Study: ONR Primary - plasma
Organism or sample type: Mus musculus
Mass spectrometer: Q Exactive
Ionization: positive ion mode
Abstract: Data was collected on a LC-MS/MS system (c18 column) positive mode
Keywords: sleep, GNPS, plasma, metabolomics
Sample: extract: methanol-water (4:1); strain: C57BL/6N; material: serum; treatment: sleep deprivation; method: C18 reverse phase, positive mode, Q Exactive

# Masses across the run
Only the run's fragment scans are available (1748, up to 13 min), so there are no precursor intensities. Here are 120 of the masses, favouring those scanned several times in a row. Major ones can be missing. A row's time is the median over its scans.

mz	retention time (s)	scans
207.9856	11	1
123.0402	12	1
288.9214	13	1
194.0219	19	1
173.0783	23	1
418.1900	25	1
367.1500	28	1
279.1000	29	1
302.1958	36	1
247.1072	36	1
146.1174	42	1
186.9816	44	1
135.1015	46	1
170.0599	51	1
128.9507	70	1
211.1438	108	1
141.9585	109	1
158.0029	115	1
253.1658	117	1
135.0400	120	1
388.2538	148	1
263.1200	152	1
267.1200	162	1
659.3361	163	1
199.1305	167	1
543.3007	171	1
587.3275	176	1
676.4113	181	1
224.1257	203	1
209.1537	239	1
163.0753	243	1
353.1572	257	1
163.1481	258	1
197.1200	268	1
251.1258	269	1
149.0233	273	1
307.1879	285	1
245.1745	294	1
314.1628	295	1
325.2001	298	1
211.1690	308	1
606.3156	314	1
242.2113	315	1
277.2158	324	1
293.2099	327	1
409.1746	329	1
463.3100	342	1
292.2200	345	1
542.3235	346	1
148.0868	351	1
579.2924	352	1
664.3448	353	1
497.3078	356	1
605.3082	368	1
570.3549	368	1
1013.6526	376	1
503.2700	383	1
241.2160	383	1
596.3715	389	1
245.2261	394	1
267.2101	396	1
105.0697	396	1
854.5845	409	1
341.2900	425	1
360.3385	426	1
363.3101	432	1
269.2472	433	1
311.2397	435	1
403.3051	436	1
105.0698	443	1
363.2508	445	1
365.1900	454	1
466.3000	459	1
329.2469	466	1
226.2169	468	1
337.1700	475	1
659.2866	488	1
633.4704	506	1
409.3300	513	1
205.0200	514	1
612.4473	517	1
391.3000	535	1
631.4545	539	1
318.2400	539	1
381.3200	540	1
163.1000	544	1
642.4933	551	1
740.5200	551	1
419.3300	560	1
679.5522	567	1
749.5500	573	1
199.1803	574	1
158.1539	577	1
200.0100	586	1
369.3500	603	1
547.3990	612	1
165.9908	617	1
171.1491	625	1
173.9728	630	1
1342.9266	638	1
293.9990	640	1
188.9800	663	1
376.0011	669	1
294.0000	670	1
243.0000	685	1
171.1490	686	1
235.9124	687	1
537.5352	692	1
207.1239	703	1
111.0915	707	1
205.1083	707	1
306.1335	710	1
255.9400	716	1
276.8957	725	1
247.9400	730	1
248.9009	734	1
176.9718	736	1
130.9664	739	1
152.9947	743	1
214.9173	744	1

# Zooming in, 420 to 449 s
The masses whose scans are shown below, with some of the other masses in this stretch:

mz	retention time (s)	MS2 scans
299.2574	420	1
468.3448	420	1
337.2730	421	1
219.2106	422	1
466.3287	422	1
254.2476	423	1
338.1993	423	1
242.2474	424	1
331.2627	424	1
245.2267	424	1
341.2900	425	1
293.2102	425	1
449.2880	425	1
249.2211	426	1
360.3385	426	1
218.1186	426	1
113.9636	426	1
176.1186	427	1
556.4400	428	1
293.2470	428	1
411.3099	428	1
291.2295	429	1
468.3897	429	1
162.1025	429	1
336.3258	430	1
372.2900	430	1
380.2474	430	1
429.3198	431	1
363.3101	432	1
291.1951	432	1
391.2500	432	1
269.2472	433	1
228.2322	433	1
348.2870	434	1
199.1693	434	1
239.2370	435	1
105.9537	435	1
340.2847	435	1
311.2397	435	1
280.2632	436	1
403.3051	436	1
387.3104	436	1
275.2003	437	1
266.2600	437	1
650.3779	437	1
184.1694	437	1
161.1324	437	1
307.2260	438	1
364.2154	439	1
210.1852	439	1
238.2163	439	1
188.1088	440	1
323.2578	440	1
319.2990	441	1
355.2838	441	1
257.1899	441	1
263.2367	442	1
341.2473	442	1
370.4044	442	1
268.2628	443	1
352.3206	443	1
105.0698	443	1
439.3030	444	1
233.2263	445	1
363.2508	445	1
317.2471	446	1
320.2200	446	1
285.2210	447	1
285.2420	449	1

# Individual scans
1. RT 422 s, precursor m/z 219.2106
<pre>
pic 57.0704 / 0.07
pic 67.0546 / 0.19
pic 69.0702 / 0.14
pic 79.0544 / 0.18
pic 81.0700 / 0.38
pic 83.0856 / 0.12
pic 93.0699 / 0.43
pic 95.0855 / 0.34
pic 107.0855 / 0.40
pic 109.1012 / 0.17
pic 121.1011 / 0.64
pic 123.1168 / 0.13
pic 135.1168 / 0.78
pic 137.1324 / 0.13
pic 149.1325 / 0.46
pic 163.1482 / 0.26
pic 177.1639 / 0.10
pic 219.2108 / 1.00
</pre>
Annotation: The ion is C16H27+.
Peaks: 219.2108 C16H27+ (precursor); 177.1639 C13H21+ (C3H6 lost); 163.1482 C12H19+ (C4H8 lost); 149.1325 C11H17+ (C5H10 lost); 137.1324 C10H17+ (C6H10 lost); 135.1168 C10H15+ (C6H12 lost); 123.1168 C9H15+ (C7H12 lost); 121.1011 C9H13+ (C7H14 lost); 109.1012 C8H13+; 107.0855 C8H11+; 95.0855 C7H11+; 93.0699 C7H9+; 83.0856 C6H11+; 81.0700 C6H9+; 79.0544 C6H7+; 69.0702 C5H9+; 67.0546 C5H7+; 57.0704 C4H9+

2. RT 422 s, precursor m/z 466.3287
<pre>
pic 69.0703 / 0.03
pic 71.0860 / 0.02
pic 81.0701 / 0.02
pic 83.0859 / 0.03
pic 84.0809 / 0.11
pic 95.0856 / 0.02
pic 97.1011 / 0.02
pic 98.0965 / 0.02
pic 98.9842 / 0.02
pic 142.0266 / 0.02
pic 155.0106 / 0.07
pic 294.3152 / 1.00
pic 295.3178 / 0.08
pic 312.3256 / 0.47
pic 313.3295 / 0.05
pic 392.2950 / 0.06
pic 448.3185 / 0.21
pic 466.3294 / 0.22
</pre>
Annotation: Likely formula C23H48NO6P ([M+H]+, ion C23H49NO6P+). Class: Glycerophospholipids.
Peaks: 466.3294 C23H49NO6P+ (precursor); 448.3185 C23H47NO5P+ (H2O lost); 312.3256 C20H42NO+; 294.3152 C20H40N+; 155.0106 C3H8O5P+; 84.0809 C5H10N+

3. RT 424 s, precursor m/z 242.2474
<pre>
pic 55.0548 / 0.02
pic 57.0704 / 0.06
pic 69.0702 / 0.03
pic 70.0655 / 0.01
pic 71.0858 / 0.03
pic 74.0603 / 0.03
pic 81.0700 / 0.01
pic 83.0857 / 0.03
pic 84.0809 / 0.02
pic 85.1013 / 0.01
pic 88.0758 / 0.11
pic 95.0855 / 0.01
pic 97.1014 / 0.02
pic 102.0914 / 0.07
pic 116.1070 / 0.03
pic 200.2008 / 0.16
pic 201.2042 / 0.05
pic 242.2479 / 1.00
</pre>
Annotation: Likely formula C15H31NO ([M+H]+, ion C15H32NO+). Class: Fatty Acyls.
Peaks: 242.2479 C15H32NO+ (precursor); 200.2008 C12H26NO+ (C3H6 lost); 116.1070 C6H14NO+; 102.0914 C5H12NO+; 97.1014 C7H13+; 95.0855 C7H11+; 88.0758 C4H10NO+; 85.1013 C6H13+; 84.0809 C5H10N+; 83.0857 C6H11+; 81.0700 C6H9+; 74.0603 C3H8NO+; 71.0858 C5H11+; 70.0655 C4H8N+; 69.0702 C5H9+; 57.0704 C4H9+; 55.0548 C4H7+

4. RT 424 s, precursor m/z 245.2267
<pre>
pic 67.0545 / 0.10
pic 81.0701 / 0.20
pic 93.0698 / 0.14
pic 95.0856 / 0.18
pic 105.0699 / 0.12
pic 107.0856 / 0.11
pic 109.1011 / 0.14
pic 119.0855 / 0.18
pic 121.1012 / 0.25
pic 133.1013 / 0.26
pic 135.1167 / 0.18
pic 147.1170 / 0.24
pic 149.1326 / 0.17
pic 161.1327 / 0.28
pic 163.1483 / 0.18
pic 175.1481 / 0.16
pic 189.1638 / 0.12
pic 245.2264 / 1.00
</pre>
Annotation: The ion is C18H29+.
Peaks: 245.2264 C18H29+ (precursor); 189.1638 C14H21+ (C4H8 lost); 175.1481 C13H19+ (C5H10 lost); 163.1483 C12H19+ (C6H10 lost); 161.1327 C12H17+ (C6H12 lost); 149.1326 C11H17+ (C7H12 lost); 147.1170 C11H15+ (C7H14 lost); 135.1167 C10H15+; 133.1013 C10H13+; 121.1012 C9H13+; 119.0855 C9H11+; 109.1011 C8H13+; 107.0856 C8H11+; 105.0699 C8H9+; 95.0856 C7H11+; 93.0698 C7H9+; 81.0701 C6H9+; 67.0545 C5H7+

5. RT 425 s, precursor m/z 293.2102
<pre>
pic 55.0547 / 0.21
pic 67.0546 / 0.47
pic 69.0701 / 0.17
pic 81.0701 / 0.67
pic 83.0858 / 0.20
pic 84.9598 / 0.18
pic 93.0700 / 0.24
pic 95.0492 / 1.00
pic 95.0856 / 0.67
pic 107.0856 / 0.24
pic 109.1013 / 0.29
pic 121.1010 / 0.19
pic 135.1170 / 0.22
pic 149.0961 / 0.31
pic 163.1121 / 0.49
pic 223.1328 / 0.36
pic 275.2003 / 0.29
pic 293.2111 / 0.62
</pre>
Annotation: The ion is C18H29O3+. Class: Fatty Acyls.
Peaks: 293.2111 C18H29O3+ (precursor); 275.2003 C18H27O2+ (H2O lost); 223.1328 C13H19O3+ (C5H10 lost); 163.1121 C11H15O+; 149.0961 C10H13O+; 135.1170 C10H15+; 121.1010 C9H13+; 109.1013 C8H13+; 107.0856 C8H11+; 95.0856 C7H11+; 95.0492 C6H7O+; 93.0700 C7H9+; 83.0858 C6H11+; 81.0701 C6H9+; 69.0701 C5H9+; 67.0546 C5H7+; 55.0547 C4H7+

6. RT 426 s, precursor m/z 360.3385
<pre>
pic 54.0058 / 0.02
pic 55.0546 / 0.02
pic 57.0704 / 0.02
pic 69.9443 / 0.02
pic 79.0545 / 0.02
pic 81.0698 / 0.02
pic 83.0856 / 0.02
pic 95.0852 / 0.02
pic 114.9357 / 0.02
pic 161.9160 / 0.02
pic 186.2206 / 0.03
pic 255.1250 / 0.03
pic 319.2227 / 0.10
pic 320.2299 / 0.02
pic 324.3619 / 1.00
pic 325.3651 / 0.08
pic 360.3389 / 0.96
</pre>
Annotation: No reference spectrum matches. Candidate ion formulas, none certain: C22H47ClN+ 0.16. Precursor loses HCl to 324.3619.

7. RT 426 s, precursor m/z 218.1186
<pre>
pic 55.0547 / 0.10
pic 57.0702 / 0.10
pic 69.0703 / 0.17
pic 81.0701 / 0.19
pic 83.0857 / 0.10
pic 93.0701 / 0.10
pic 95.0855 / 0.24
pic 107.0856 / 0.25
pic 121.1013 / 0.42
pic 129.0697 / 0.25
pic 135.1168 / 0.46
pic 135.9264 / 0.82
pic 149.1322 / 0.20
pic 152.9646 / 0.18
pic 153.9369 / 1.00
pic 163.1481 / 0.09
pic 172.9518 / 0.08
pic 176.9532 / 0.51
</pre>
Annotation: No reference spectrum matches. No formula scored well. Small ions: 135.1168 C10H15+, 129.0697 C10H9+, 121.1013 C9H13+, 107.0856 C8H11+, 95.0855 C7H11+, 93.0701 C7H9+, 83.0857 C6H11+, 81.0701 C6H9+, 69.0703 C5H9+, 57.0702 C4H9+, 55.0547 C4H7+.

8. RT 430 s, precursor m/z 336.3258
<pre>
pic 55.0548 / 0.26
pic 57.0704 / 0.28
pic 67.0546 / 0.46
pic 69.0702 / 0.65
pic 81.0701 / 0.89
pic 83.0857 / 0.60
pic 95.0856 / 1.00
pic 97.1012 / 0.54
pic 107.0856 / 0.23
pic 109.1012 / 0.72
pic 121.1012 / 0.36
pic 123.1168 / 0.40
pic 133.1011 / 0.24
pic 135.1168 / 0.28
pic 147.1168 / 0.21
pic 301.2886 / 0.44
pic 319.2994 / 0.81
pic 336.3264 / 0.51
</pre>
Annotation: Likely formula C22H41NO ([M+H]+, ion C22H42NO+).
Peaks: 336.3264 C22H42NO+ (precursor); 319.2994 C22H39O+ (NH3 lost); 301.2886 C22H37+ (H2O + NH3 lost); 147.1168 C11H15+; 135.1168 C10H15+; 133.1011 C10H13+; 123.1168 C9H15+; 121.1012 C9H13+; 109.1012 C8H13+; 107.0856 C8H11+; 97.1012 C7H13+; 95.0856 C7H11+; 83.0857 C6H11+; 81.0701 C6H9+; 69.0702 C5H9+; 67.0546 C5H7+; 57.0704 C4H9+; 55.0548 C4H7+

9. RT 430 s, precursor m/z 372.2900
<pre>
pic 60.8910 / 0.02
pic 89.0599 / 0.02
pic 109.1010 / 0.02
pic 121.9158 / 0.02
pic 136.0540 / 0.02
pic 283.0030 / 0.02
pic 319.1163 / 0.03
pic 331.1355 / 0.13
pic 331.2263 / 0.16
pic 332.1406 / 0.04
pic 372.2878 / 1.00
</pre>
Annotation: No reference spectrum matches. No formula scored well. Small ions: 109.1010 C8H13+, 89.0599 C4H9O2+.

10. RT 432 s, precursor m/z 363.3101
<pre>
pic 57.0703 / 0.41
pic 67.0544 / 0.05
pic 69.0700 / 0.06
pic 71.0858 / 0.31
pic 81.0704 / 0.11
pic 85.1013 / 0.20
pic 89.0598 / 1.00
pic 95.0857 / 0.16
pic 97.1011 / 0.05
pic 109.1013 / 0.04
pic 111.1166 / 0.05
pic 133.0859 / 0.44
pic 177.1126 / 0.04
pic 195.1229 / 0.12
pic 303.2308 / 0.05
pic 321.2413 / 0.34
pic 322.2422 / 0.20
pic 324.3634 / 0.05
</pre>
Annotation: [M+H]+ of C20H42O5. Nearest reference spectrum 3,6,9,12-Tetraoxatetracosan-1-ol, CCCCCCCCCCCCOCCOCCOCCOCCO; the fit is partial, so an isomer is as likely. Chain, branch and double-bond positions are not determined.
Peaks: 195.1229 C8H19O5+; 111.1166 C8H15+; 97.1011 C7H13+; 85.1013 C6H13+; 71.0858 C5H11+; 69.0700 C5H9+; 57.0703 C4H9+

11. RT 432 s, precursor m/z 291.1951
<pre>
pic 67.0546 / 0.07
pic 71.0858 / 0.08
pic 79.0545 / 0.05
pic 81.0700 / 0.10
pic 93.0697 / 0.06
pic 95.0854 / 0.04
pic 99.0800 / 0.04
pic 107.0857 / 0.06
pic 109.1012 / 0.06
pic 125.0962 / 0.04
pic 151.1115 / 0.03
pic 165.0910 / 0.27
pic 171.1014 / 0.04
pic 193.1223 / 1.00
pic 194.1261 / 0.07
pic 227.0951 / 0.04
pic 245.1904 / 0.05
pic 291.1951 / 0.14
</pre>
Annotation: The ion is C18H27O3+.
Peaks: 291.1951 C18H27O3+ (precursor); 245.1904 C17H25O+ (CH2O2 lost); 193.1223 C12H17O2+ (C6H10O lost); 171.1014 C9H15O3+; 165.0910 C10H13O2+; 109.1012 C8H13+; 107.0857 C8H11+; 99.0800 C6H11O+; 93.0697 C7H9+; 81.0700 C6H9+; 79.0545 C6H7+; 71.0858 C5H11+; 67.0546 C5H7+

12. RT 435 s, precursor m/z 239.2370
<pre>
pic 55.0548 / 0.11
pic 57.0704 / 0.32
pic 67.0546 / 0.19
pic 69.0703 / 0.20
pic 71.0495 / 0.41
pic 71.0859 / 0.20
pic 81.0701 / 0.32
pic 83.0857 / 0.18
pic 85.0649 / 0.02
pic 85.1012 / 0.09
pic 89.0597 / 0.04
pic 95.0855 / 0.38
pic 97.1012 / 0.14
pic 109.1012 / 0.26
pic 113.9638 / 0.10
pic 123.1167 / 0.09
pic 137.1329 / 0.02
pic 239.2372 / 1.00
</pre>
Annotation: The ion is C16H31O+. Class: Fatty Acyls.
Peaks: 239.2372 C16H31O+ (precursor); 137.1329 C10H17+; 123.1167 C9H15+; 109.1012 C8H13+; 97.1012 C7H13+; 95.0855 C7H11+; 85.1012 C6H13+; 85.0649 C5H9O+; 83.0857 C6H11+; 81.0701 C6H9+; 71.0859 C5H11+; 71.0495 C4H7O+; 69.0703 C5H9+; 67.0546 C5H7+; 57.0704 C4H9+; 55.0548 C4H7+

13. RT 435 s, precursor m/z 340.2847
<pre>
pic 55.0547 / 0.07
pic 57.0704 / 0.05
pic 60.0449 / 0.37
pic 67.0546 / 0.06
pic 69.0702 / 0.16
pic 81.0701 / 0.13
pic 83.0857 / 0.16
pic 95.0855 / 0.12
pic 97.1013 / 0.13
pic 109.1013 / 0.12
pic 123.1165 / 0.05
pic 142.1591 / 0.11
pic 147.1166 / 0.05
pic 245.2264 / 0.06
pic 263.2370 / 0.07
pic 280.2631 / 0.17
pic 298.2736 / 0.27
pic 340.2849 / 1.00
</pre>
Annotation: The ion is C20H38NO3+.
Peaks: 340.2849 C20H38NO3+ (precursor); 298.2736 C18H36NO2+ (C2H2O lost); 280.2631 C18H34NO+ (C2H4O2 lost); 263.2370 C18H31O+ (C2H7NO2 lost); 245.2264 C18H29+; 147.1166 C11H15+; 142.1591 C9H20N+; 123.1165 C9H15+; 109.1013 C8H13+; 97.1013 C7H13+; 95.0855 C7H11+; 83.0857 C6H11+; 81.0701 C6H9+; 69.0702 C5H9+; 67.0546 C5H7+; 60.0449 C2H6NO+; 57.0704 C4H9+; 55.0547 C4H7+

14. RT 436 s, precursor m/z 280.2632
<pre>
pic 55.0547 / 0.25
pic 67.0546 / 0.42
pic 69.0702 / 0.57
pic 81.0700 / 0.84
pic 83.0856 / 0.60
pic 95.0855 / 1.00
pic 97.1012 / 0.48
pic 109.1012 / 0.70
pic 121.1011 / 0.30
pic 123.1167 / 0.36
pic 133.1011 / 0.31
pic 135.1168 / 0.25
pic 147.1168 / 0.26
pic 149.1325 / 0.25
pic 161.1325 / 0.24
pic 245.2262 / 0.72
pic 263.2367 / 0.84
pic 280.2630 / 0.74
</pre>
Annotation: The ion is C18H34NO+. Class: Fatty Acyls.
Peaks: 280.2630 C18H34NO+ (precursor); 263.2367 C18H31O+ (NH3 lost); 245.2262 C18H29+ (H2O + NH3 lost); 149.1325 C11H17+; 147.1168 C11H15+; 135.1168 C10H15+; 133.1011 C10H13+; 123.1167 C9H15+; 121.1011 C9H13+; 109.1012 C8H13+; 97.1012 C7H13+; 95.0855 C7H11+; 83.0856 C6H11+; 81.0700 C6H9+; 69.0702 C5H9+; 67.0546 C5H7+; 55.0547 C4H7+

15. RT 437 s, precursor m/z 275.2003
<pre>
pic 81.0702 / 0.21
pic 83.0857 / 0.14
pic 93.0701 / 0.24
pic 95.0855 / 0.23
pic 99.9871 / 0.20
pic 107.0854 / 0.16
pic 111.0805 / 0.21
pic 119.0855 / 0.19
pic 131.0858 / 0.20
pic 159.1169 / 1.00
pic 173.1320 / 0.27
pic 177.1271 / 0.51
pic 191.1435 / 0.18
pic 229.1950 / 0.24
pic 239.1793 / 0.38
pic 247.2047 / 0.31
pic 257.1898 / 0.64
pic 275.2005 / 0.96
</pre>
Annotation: The ion is C18H27O2+.
Peaks: 275.2005 C18H27O2+ (precursor); 257.1898 C18H25O+ (H2O lost); 247.2047 C17H27O+ (CO lost); 239.1793 C18H23+ (2 H2O lost); 229.1950 C17H25+ (CH2O2 lost); 191.1435 C13H19O+ (C5H8O lost); 177.1271 C12H17O+ (C6H10O lost); 173.1320 C13H17+; 159.1169 C12H15+; 131.0858 C10H11+; 119.0855 C9H11+; 111.0805 C7H11O+; 107.0854 C8H11+; 95.0855 C7H11+; 93.0701 C7H9+; 83.0857 C6H11+; 81.0702 C6H9+

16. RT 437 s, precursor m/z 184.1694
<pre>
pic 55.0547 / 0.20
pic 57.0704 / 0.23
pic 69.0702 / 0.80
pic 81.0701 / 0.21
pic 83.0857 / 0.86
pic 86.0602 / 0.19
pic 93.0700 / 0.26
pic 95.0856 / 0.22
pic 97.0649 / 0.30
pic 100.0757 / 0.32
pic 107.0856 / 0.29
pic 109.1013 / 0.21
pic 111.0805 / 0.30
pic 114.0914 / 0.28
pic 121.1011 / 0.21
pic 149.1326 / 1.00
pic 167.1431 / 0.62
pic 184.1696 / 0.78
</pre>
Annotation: The ion is C11H22NO+.
Peaks: 184.1696 C11H22NO+ (precursor); 167.1431 C11H19O+ (NH3 lost); 149.1326 C11H17+ (H2O + NH3 lost); 121.1011 C9H13+; 114.0914 C6H12NO+ (C5H10 lost); 111.0805 C7H11O+ (C4H11N lost); 109.1013 C8H13+ (C3H9NO lost); 107.0856 C8H11+; 100.0757 C5H10NO+ (C6H12 lost); 97.0649 C6H9O+ (C5H13N lost); 95.0856 C7H11+ (C4H11NO lost); 93.0700 C7H9+; 86.0602 C4H8NO+ (C7H14 lost); 83.0857 C6H11+; 81.0701 C6H9+; 69.0702 C5H9+; 57.0704 C4H9+; 55.0547 C4H7+

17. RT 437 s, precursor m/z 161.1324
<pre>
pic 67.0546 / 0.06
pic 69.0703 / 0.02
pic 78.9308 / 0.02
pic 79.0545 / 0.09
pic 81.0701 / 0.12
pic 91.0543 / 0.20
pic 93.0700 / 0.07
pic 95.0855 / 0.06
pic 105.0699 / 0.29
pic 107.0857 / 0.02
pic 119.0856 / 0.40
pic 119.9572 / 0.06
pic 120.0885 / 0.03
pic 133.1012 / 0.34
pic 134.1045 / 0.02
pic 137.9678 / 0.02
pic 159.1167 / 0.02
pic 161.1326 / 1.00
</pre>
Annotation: The ion is C12H17+. Possibly formed in the source.
Peaks: 161.1326 C12H17+ (precursor); 133.1012 C10H13+ (C2H4 lost); 119.0856 C9H11+ (C3H6 lost); 107.0857 C8H11+ (C4H6 lost); 105.0699 C8H9+ (C4H8 lost); 95.0855 C7H11+ (C5H6 lost); 93.0700 C7H9+ (C5H8 lost); 91.0543 C7H7+ (C5H10 lost); 81.0701 C6H9+ (C6H8 lost); 79.0545 C6H7+ (C6H10 lost); 69.0703 C5H9+ (C7H8 lost); 67.0546 C5H7+ (C7H10 lost)

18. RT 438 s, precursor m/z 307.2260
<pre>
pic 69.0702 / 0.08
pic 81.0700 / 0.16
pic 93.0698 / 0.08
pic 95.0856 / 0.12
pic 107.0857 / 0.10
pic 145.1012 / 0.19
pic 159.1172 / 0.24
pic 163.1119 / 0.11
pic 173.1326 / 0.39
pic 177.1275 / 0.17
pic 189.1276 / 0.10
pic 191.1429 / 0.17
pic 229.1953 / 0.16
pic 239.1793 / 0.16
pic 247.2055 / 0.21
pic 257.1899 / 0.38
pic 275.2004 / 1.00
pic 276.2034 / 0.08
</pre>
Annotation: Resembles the [M+H-2H2O]+ spectrum of FA 18:2;O3 (m/z 293.2111); the precursor differs by +CH2. Ion formula C19H31O3+. The link is tentative.
Peaks: 275.2004 C18H27O2+ (CH4O lost); 257.1899 C18H25O+; 247.2055 C17H27O+ (C2H4O2 lost); 239.1793 C18H23+; 229.1953 C17H25+ (C2H6O3 lost); 177.1275 C12H17O+; 173.1326 C13H17+; 163.1119 C11H15O+; 159.1172 C12H15+; 145.1012 C11H13+; 107.0857 C8H11+; 95.0856 C7H11+; 93.0698 C7H9+; 81.0700 C6H9+; 69.0702 C5H9+

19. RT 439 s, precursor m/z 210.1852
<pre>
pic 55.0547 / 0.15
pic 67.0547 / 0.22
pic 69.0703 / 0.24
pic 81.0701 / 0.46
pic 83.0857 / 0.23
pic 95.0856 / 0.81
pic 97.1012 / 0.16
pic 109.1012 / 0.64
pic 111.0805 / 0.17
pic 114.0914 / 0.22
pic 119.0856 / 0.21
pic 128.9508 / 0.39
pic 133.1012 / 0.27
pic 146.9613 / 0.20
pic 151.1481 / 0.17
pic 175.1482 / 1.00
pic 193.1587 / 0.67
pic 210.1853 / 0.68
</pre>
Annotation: The ion is C13H24NO+.
Peaks: 210.1853 C13H24NO+ (precursor); 193.1587 C13H21O+ (NH3 lost); 175.1482 C13H19+ (H2O + NH3 lost); 151.1481 C11H19+ (C2H5NO lost); 133.1012 C10H13+; 114.0914 C6H12NO+ (C7H12 lost); 111.0805 C7H11O+ (C6H13N lost); 109.1012 C8H13+; 97.1012 C7H13+; 95.0856 C7H11+; 83.0857 C6H11+; 81.0701 C6H9+; 69.0703 C5H9+; 67.0547 C5H7+; 55.0547 C4H7+

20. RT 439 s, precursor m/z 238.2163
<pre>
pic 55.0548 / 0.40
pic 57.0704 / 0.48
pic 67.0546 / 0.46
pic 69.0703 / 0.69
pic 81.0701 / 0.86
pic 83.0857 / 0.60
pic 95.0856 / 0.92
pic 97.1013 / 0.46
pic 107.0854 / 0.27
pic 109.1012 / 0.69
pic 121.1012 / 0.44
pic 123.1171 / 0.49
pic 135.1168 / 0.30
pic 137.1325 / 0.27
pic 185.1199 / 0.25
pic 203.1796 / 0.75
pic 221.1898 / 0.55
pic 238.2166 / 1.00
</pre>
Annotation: The ion is C15H28NO+.
Peaks: 238.2166 C15H28NO+ (precursor); 221.1898 C15H25O+ (NH3 lost); 203.1796 C15H23+ (H2O + NH3 lost); 137.1325 C10H17+; 135.1168 C10H15+; 123.1171 C9H15+; 121.1012 C9H13+; 109.1012 C8H13+; 107.0854 C8H11+; 97.1013 C7H13+; 95.0856 C7H11+; 83.0857 C6H11+; 81.0701 C6H9+; 69.0703 C5H9+; 67.0546 C5H7+; 57.0704 C4H9+; 55.0548 C4H7+

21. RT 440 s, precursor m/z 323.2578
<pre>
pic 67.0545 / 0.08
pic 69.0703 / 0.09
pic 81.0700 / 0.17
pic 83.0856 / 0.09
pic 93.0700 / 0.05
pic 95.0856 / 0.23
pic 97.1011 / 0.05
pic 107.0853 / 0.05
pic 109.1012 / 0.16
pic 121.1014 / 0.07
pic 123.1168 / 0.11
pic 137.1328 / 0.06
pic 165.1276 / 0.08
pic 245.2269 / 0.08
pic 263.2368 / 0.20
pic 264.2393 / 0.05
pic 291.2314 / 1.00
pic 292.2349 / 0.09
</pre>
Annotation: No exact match. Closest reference: bempedoic acid, CC(C)(CCCCCC(O)CCCCCC(C)(C)C(=O)O)C(=O)O ([M+H-2H2O]+ 309.2424), shifted by +14.0157 (+CH2). Ion formula C20H35O3+. The scaffold is a hypothesis.
Peaks: 291.2314 C19H31O2+ (CH4O lost); 263.2368 C18H31O+ (C2H4O2 lost); 245.2269 C18H29+ (C2H6O3 lost); 165.1276 C11H17O+; 137.1328 C10H17+; 123.1168 C9H15+; 121.1014 C9H13+; 109.1012 C8H13+; 107.0853 C8H11+; 97.1011 C7H13+; 95.0856 C7H11+; 93.0700 C7H9+; 83.0856 C6H11+; 81.0700 C6H9+; 69.0703 C5H9+; 67.0545 C5H7+

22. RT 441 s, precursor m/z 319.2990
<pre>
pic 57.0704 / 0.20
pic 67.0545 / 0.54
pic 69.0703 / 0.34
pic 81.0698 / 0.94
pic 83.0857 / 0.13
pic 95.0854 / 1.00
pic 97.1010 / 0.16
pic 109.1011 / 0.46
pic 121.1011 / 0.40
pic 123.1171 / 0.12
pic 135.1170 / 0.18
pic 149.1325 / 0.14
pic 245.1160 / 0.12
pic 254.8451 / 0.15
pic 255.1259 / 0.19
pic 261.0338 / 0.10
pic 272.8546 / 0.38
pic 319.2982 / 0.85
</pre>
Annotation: The ion is C22H39O+.
Peaks: 319.2982 C22H39O+ (precursor); 149.1325 C11H17+; 135.1170 C10H15+; 123.1171 C9H15+; 121.1011 C9H13+; 109.1011 C8H13+; 97.1010 C7H13+; 95.0854 C7H11+; 83.0857 C6H11+; 81.0698 C6H9+; 69.0703 C5H9+; 67.0545 C5H7+; 57.0704 C4H9+

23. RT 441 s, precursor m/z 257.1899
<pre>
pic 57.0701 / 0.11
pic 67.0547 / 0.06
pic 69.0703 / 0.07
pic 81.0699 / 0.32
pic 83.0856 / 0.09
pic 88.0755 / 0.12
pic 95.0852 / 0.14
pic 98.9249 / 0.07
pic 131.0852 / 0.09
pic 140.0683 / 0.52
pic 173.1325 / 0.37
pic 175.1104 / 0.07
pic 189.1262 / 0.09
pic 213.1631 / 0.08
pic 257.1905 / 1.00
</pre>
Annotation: The ion is C18H25O+.
Peaks: 257.1905 C18H25O+ (precursor); 213.1631 C16H21+ (C2H4O lost); 173.1325 C13H17+ (C5H8O lost); 131.0852 C10H11+; 95.0852 C7H11+; 83.0856 C6H11+; 81.0699 C6H9+; 69.0703 C5H9+; 67.0547 C5H7+; 57.0701 C4H9+

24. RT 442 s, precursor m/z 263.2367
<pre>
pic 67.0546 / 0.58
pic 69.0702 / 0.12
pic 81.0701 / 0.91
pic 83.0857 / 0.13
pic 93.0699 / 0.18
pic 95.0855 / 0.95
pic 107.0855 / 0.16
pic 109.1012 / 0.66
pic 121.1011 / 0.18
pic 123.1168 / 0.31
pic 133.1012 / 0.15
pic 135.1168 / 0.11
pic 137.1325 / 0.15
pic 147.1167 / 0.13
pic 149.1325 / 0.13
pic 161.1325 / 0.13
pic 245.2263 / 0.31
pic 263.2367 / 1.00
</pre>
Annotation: The ion is C18H31O+. Class: Fatty Acyls.
Peaks: 263.2367 C18H31O+ (precursor); 245.2263 C18H29+ (H2O lost); 161.1325 C12H17+; 149.1325 C11H17+; 147.1167 C11H15+; 137.1325 C10H17+; 135.1168 C10H15+; 133.1012 C10H13+; 123.1168 C9H15+; 121.1011 C9H13+; 109.1012 C8H13+; 107.0855 C8H11+; 95.0855 C7H11+; 93.0699 C7H9+; 83.0857 C6H11+; 81.0701 C6H9+; 69.0702 C5H9+; 67.0546 C5H7+

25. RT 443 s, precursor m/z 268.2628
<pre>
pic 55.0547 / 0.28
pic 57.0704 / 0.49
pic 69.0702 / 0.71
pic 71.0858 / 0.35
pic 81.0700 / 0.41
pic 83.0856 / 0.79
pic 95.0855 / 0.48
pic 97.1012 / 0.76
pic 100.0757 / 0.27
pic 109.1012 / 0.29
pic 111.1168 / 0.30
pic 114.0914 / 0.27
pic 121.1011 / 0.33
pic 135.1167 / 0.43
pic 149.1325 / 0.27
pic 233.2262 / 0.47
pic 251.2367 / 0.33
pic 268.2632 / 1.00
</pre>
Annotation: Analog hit: FA 18:1 amide | [M+H]+ | delta -14.0157 | -CH2. So [M+H]+ of C17H33NO. Likely change: one CH2 fewer (demethylated form or lower homolog).
Peaks: 268.2632 C17H34NO+ (precursor); 251.2367 C17H31O+ (NH3 lost); 233.2262 C17H29+ (H2O + NH3 lost); 135.1167 C10H15+; 121.1011 C9H13+; 114.0914 C6H12NO+; 111.1168 C8H15+; 109.1012 C8H13+; 100.0757 C5H10NO+; 97.1012 C7H13+; 95.0855 C7H11+; 83.0856 C6H11+; 81.0700 C6H9+; 71.0858 C5H11+; 69.0702 C5H9+; 57.0704 C4H9+; 55.0547 C4H7+

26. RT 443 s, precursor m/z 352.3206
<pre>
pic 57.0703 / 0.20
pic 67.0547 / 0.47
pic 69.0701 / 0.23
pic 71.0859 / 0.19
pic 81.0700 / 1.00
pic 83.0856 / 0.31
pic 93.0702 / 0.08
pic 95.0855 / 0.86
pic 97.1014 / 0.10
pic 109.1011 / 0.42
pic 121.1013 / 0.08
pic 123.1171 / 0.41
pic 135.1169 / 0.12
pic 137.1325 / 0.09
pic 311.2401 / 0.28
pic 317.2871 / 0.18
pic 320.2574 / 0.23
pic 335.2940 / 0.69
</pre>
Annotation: Likely formula C22H38O2 ([M+NH4]+, ion C22H42NO2+). Class: Fatty Acyls.
Peaks: 335.2940 C22H39O2+ (NH3 lost); 137.1325 C10H17+; 135.1169 C10H15+; 123.1171 C9H15+; 121.1013 C9H13+; 109.1011 C8H13+; 97.1014 C7H13+; 95.0855 C7H11+; 93.0702 C7H9+; 83.0856 C6H11+; 81.0700 C6H9+; 71.0859 C5H11+; 69.0701 C5H9+; 67.0547 C5H7+; 57.0703 C4H9+

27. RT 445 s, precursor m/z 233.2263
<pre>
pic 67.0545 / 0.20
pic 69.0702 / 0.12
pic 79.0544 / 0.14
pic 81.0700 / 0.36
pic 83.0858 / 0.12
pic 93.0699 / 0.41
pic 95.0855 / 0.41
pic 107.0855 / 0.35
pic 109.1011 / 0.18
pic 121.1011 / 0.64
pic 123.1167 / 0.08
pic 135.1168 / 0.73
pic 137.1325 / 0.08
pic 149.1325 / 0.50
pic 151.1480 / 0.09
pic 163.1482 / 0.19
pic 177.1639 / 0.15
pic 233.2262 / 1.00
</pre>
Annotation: The ion is C17H29+. Possibly formed in the source.
Peaks: 233.2262 C17H29+ (precursor); 177.1639 C13H21+ (C4H8 lost); 163.1482 C12H19+ (C5H10 lost); 151.1480 C11H19+ (C6H10 lost); 149.1325 C11H17+ (C6H12 lost); 137.1325 C10H17+ (C7H12 lost); 135.1168 C10H15+ (C7H14 lost); 123.1167 C9H15+; 121.1011 C9H13+; 109.1011 C8H13+; 107.0855 C8H11+; 95.0855 C7H11+; 93.0699 C7H9+; 83.0858 C6H11+; 81.0700 C6H9+; 79.0544 C6H7+; 69.0702 C5H9+; 67.0545 C5H7+

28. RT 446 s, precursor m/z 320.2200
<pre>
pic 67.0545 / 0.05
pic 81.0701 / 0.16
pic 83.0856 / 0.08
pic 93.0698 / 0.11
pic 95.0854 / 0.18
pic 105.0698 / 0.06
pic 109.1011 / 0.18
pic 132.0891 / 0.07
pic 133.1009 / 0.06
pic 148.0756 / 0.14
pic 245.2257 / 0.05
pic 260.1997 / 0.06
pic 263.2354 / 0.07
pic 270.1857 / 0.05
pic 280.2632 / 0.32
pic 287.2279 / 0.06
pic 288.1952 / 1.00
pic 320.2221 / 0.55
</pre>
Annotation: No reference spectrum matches. No formula scored well. Precursor loses CH4O to 288.1952. Small ions: 133.1009 C10H13+, 109.1011 C8H13+, 105.0698 C8H9+, 95.0854 C7H11+, 93.0698 C7H9+, 83.0856 C6H11+, 81.0701 C6H9+, 67.0545 C5H7+.

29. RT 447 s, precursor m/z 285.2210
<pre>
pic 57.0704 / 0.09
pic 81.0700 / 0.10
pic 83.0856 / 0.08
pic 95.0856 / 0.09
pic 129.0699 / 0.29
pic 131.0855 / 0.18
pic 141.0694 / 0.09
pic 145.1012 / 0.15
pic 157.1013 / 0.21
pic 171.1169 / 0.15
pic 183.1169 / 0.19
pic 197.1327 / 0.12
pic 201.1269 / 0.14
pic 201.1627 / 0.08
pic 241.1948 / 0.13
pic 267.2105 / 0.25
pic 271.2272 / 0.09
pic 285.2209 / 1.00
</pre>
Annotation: The ion is C20H29O+.
Peaks: 285.2209 C20H29O+ (precursor); 267.2105 C20H27+ (H2O lost); 241.1948 C18H25+ (C2H4O lost); 201.1269 C14H17O+ (C6H12 lost); 197.1327 C15H17+ (C5H12O lost); 183.1169 C14H15+; 171.1169 C13H15+; 157.1013 C12H13+; 145.1012 C11H13+; 141.0694 C11H9+; 131.0855 C10H11+; 129.0699 C10H9+; 95.0856 C7H11+; 83.0856 C6H11+; 81.0700 C6H9+; 57.0704 C4H9+

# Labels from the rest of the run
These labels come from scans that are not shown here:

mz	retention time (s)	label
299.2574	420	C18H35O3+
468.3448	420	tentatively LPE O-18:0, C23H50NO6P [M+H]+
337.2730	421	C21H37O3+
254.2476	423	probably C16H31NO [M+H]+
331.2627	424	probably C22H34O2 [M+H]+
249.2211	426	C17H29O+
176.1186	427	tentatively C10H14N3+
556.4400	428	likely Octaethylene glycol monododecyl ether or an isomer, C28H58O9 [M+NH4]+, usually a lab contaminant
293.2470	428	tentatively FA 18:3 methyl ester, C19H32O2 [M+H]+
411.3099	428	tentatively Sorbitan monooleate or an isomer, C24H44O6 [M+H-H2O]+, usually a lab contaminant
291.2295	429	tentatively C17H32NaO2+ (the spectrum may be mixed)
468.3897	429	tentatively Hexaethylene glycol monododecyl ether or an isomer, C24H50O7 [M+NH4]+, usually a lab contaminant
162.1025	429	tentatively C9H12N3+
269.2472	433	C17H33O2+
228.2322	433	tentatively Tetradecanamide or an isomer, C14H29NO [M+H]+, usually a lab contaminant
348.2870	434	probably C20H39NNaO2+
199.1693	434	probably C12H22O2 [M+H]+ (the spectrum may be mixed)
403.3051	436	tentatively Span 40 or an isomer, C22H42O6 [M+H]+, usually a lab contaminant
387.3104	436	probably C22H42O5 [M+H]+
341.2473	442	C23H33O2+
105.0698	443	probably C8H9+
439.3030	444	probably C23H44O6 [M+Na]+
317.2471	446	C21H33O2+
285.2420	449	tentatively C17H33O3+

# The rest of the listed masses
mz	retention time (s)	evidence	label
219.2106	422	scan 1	C16H27+
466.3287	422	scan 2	probably C23H48NO6P [M+H]+
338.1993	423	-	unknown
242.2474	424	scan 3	probably C15H31NO [M+H]+
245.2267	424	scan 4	C18H29+
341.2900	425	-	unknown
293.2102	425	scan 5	C18H29O3+
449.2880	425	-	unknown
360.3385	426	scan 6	unknown
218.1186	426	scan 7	unknown
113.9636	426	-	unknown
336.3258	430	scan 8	probably C22H41NO [M+H]+
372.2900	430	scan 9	unknown
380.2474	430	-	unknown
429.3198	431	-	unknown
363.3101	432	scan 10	tentatively 3,6,9,12-Tetraoxatetracosan-1-ol or an isomer, C20H42O5 [M+H]+, usually a lab contaminant
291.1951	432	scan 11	C18H27O3+
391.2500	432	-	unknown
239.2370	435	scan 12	C16H31O+
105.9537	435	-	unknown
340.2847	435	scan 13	C20H38NO3+
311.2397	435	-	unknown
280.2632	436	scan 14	C18H34NO+
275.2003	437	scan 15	C18H27O2+
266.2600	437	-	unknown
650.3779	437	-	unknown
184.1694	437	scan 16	C11H22NO+
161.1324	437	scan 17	C12H17+
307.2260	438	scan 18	C19H31O3+
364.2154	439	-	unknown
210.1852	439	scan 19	C13H24NO+
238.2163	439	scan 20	C15H28NO+
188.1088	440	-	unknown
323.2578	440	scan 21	C20H35O3+
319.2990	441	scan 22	C22H39O+
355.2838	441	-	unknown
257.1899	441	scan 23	C18H25O+
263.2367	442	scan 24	C18H31O+
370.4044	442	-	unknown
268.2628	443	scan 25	probably C17H33NO [M+H]+
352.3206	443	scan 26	probably C22H38O2 [M+NH4]+
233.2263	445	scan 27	C17H29+
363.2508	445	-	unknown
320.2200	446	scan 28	unknown
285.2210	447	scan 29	C20H29O+